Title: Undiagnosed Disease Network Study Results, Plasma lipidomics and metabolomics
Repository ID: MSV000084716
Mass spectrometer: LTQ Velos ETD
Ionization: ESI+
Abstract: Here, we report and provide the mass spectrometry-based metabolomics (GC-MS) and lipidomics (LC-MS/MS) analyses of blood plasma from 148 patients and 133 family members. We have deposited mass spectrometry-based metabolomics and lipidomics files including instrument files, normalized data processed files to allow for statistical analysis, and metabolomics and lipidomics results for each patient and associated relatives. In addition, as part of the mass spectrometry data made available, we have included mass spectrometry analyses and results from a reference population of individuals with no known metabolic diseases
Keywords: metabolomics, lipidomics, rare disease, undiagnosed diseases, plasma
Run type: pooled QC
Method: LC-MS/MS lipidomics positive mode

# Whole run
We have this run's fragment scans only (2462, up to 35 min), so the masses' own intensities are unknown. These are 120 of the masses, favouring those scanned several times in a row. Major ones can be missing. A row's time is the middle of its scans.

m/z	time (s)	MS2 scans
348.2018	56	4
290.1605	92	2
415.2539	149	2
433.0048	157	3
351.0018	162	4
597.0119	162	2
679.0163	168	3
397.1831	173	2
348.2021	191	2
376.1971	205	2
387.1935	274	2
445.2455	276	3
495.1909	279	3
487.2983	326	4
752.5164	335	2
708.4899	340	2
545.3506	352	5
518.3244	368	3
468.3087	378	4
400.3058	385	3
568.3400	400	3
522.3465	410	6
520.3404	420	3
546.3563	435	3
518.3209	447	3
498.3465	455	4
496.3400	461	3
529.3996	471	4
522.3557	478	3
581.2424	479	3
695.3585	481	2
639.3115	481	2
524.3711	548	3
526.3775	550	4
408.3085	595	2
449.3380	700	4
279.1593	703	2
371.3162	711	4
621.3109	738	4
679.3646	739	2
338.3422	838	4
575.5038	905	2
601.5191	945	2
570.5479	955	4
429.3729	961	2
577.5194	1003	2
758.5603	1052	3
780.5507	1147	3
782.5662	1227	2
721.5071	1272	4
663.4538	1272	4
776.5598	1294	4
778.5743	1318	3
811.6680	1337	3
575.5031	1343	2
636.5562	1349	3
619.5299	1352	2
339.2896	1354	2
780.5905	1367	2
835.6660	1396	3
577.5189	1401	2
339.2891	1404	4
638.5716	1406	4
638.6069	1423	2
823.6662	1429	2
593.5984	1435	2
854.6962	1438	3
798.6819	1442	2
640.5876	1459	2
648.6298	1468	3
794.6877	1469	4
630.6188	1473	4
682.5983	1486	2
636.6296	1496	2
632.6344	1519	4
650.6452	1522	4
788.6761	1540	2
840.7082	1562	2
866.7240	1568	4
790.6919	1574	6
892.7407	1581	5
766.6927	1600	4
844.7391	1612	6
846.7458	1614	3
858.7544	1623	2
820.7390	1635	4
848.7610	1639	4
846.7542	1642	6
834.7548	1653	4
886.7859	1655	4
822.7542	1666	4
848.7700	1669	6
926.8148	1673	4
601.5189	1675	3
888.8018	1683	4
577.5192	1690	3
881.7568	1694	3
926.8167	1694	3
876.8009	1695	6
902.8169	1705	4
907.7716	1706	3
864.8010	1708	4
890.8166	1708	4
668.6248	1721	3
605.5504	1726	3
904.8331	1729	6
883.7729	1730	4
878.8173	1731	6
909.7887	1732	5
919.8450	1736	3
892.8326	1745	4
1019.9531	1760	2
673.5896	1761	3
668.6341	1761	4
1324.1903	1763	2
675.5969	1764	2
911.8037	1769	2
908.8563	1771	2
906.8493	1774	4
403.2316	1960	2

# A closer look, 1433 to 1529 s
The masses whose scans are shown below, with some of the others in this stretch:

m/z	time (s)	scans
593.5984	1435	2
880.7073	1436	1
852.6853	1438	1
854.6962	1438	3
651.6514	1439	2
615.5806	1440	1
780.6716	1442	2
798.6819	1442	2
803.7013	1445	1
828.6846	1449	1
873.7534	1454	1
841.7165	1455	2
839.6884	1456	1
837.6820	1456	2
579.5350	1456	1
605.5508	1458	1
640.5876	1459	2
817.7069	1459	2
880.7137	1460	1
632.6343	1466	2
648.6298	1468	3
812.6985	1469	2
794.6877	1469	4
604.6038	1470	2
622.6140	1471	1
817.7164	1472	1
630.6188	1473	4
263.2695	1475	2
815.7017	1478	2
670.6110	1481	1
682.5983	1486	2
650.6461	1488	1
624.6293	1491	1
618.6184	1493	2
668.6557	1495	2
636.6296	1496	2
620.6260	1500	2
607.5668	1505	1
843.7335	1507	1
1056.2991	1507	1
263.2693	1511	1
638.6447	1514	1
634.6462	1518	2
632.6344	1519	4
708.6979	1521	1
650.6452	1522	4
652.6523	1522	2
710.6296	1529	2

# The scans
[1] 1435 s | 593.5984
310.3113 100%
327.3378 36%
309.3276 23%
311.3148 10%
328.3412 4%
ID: [M+H]+ of C38H76N2O2; probably CCCCCCCCCCCCCCCCCC(=O)NCCNC(=O)CCCCCCCCCCCCCCCCC or a near isomer. Likely class: Fatty Acyls.

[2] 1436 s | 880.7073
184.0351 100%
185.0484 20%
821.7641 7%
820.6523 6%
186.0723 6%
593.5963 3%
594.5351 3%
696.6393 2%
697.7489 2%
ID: Tentative composition C52H97NO7P+. What was isolated is the M+2 isotope of that ion.

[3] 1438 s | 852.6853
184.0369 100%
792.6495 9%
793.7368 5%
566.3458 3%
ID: Probably PC O-42:4, C50H94NO7P, as [M+H]+. A better scan would help confirm this.

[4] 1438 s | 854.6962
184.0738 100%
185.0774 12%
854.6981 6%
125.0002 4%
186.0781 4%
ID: Lipid: PC O-42:3 (C50H96NO7P, [M+H]+).

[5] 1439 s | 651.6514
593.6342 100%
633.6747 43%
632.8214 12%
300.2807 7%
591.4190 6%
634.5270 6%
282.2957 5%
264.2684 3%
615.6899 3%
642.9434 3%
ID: Likely inorganic or metal-containing ion. A better scan would help confirm this.

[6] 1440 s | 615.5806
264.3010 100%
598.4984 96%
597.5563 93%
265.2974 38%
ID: Comes out with scan 1, and the two masses fit one molecule, C38H76N2O2, as [M+H]+ there and [M+Na]+ here. That would make the ion C38H76N2NaO2+.

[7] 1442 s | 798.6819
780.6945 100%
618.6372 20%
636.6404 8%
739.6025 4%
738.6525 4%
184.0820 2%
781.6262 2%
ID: Tentative composition C47H92NO8+. Some main peaks are unassigned, so the spectrum may be mixed.

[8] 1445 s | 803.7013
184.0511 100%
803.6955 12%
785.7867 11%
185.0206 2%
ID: Tentative composition C46H96N2O6P+. A better scan would help confirm this.

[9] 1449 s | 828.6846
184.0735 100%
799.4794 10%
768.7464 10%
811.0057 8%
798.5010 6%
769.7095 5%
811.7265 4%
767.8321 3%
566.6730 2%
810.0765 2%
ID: Level 3: PC O-40:2 | C48H94NO7P | [M+H]+. Sum composition; the individual chains are not resolved.

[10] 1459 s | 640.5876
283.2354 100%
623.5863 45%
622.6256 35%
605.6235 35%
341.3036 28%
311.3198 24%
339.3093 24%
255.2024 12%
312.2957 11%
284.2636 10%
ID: Composition C39H78NO5+; not identified further.

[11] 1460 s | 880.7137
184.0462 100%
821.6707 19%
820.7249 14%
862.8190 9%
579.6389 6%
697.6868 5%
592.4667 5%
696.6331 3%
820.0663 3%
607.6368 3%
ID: Tentative composition C52H99NO7P+. A better scan would help confirm this.

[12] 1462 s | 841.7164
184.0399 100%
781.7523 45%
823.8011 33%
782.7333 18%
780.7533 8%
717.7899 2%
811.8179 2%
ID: Tentative composition C49H98N2O6P+.

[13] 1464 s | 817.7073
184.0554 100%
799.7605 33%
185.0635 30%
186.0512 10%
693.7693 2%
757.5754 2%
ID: Tentative composition C47H96N2O6P+. What was isolated is the M+2 isotope of that ion.

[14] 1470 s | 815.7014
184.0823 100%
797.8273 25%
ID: Composition C47H96N2O6P+; not identified further.

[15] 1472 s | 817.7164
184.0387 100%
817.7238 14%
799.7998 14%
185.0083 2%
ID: Tentative composition C47H98N2O6P+. A better scan would help confirm this.

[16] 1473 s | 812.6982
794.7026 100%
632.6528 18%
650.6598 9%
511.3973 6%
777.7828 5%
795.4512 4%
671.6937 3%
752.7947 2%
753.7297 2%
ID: Tentative composition C48H94NO8+. A better scan would help confirm this. Some main peaks are unassigned, so the spectrum may be mixed.

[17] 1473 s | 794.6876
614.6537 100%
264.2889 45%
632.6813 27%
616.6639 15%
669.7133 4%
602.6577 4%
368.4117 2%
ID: Composition C48H92NO7+; not identified further. A better scan would help confirm this.

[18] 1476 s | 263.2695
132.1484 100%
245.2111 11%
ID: Tentative composition C14H35N2O2+. A better scan would help confirm this.

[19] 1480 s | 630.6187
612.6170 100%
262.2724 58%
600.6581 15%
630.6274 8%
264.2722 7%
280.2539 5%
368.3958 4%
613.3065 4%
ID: Tentative composition C42H80NO2+. A better scan would help confirm this.

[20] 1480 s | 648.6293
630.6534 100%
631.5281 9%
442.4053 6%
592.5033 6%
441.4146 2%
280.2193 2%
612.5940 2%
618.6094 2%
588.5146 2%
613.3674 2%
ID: Composition C42H82NO3+; not identified further. A better scan would help confirm this.

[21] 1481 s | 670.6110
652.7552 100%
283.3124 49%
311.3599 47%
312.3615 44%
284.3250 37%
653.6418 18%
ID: Composition C42H81NNaO3+; not identified further. Another ion of the same compound would help confirm this.

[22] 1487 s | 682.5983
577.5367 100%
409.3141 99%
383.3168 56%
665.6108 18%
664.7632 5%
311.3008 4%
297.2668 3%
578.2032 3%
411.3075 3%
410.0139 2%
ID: Composition C41H80NO6+; not identified further.

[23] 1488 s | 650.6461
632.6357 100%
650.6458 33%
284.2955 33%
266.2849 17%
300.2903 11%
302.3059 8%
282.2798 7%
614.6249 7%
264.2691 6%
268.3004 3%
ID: Mass differences fit H2O to 632.6357. A weak lead: Cer 42:1;O2, C42H83NO3, [M+H]+.

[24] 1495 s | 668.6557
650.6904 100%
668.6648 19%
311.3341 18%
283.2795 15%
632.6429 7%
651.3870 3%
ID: Tentative composition C42H86NO4+. A better scan would help confirm this. Some main peaks are unassigned, so the spectrum may be mixed.

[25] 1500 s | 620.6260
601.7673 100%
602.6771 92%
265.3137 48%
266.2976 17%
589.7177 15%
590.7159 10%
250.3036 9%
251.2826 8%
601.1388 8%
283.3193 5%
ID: Tentative composition C41H80NO2+. What was isolated is the M+2 isotope of that ion.

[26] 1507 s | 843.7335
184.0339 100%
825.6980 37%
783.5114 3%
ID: Tentative composition C49H100N2O6P+. A better scan would help confirm this.

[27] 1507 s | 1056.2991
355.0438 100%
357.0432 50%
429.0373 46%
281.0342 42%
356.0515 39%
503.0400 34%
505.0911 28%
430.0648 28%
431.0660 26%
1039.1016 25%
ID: Likely siloxane background ion. A better scan would help confirm this.

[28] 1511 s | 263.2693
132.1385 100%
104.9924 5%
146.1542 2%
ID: Tentative composition C14H35N2O2+.

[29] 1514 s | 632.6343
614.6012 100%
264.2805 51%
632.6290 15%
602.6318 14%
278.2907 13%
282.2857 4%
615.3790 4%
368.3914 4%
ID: Probably Cer 42:1;O2, C42H83NO3, as [M+H-H2O]+. A better scan would help confirm this.

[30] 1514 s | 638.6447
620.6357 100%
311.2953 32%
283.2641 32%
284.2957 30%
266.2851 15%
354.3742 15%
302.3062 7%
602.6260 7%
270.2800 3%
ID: Mass differences fit H2O to 620.6357. Probably Cer 41:0;O2, C41H83NO3, as [M+H]+.

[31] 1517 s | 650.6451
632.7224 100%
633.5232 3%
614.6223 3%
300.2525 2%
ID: Comes out with scan 29, and the two masses fit one molecule, C42H83NO3, as [M+H-H2O]+ there and [M+H]+ here. So this ion is probably C42H84NO3+.

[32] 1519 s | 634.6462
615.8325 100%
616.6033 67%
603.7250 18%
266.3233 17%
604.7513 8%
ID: Likely inorganic or metal-containing ion.

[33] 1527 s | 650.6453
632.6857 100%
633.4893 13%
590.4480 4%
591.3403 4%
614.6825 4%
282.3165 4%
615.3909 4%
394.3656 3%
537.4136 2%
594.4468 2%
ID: This mass peaks at the same time as that of scan 29, and together they fit one molecule, C42H83NO3, as [M+H-H2O]+ there and [M+H]+ here. That would make the ion C42H84NO3+.

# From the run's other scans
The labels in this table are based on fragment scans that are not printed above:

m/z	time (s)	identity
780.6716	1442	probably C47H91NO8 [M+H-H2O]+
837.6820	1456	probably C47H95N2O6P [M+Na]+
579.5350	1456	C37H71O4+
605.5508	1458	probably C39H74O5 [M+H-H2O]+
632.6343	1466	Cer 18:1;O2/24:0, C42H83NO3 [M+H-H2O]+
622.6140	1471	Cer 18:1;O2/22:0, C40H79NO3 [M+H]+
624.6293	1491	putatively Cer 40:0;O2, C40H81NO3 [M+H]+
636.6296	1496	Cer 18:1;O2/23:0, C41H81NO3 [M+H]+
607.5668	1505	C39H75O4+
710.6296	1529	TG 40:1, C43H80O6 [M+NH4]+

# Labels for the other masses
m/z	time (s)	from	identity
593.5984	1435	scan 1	likely CCCCCCCCCCCCCCCCCC(=O)NCCNC(=O)CCCCCCCCCCCCCCCCC or an isomer, C38H76N2O2 [M+H]+, usually a lab contaminant
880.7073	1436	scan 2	perhaps an isotope peak of C52H97NO7P+
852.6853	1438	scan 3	likely PC O-42:4, C50H94NO7P [M+H]+
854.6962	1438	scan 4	PC O-42:3, C50H96NO7P [M+H]+
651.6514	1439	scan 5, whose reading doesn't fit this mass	not assigned
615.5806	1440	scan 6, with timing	probably [M+Na]+ of the molecule that gives 593.5984 (C38H76N2O2), usually a lab contaminant
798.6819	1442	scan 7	tentatively C47H92NO8+ (the spectrum may be mixed)
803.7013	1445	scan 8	tentatively C46H96N2O6P+
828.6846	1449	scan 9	PC O-40:2, C48H94NO7P [M+H]+
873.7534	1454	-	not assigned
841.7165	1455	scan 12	tentatively C49H98N2O6P+
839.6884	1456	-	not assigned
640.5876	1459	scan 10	probably C39H78NO5+
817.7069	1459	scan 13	perhaps an isotope peak of C47H96N2O6P+
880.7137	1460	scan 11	tentatively C52H99NO7P+
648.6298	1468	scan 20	probably C42H82NO3+
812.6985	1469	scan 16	tentatively C48H94NO8+ (the spectrum may be mixed)
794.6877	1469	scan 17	probably C48H92NO7+
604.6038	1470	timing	probably [M+H-H2O]+ of the molecule that gives 622.6140 (Cer 18:1;O2/22:0)
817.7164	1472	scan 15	tentatively C47H98N2O6P+
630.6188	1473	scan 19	tentatively C42H80NO2+
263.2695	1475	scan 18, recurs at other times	tentatively C14H35N2O2+ (perhaps background, or a peak's tail)
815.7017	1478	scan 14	probably C47H96N2O6P+
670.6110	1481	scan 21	probably C42H81NNaO3+
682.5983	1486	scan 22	probably C41H80NO6+
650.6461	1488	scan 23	tentatively Cer 42:1;O2, C42H83NO3 [M+H]+
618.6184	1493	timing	probably [M+H-H2O]+ of the molecule that gives 636.6296 (Cer 18:1;O2/23:0)
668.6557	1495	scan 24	tentatively C42H86NO4+ (the spectrum may be mixed)
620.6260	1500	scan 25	perhaps an isotope peak of C41H80NO2+
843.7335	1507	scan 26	tentatively C49H100N2O6P+
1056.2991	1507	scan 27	probably a siloxane background ion
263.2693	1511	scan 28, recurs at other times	tentatively C14H35N2O2+ (perhaps background, or a peak's tail)
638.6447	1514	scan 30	likely Cer 41:0;O2, C41H83NO3 [M+H]+
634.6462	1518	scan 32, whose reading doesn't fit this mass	not assigned
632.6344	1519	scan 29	likely Cer 42:1;O2, C42H83NO3 [M+H-H2O]+
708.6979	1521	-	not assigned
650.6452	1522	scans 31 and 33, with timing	probably [M+H]+ of the molecule that gives 632.6344 (likely Cer 42:1;O2)
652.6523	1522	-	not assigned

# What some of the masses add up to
- At 1435 s, 2 masses probably come from one molecule, likely CCCCCCCCCCCCCCCCCC(=O)NCCNC(=O)CCCCCCCCCCCCCCCCC or an isomer (C38H76N2O2), usually a lab contaminant: 593.5984 [M+H]+ and 615.5806 [M+Na]+.
- At 1471 s, 2 masses probably come from one molecule, Cer 18:1;O2/22:0 (C40H79NO3): 622.6140 [M+H]+ and 604.6038 [M+H-H2O]+.
- At 1496 s, 2 masses probably come from one molecule, Cer 18:1;O2/23:0 (C41H81NO3): 636.6296 [M+H]+ and 618.6184 [M+H-H2O]+.
- At 1519 s, 2 masses probably come from one molecule, likely Cer 42:1;O2 (C42H83NO3): 632.6344 [M+H-H2O]+ and 650.6452 [M+H]+.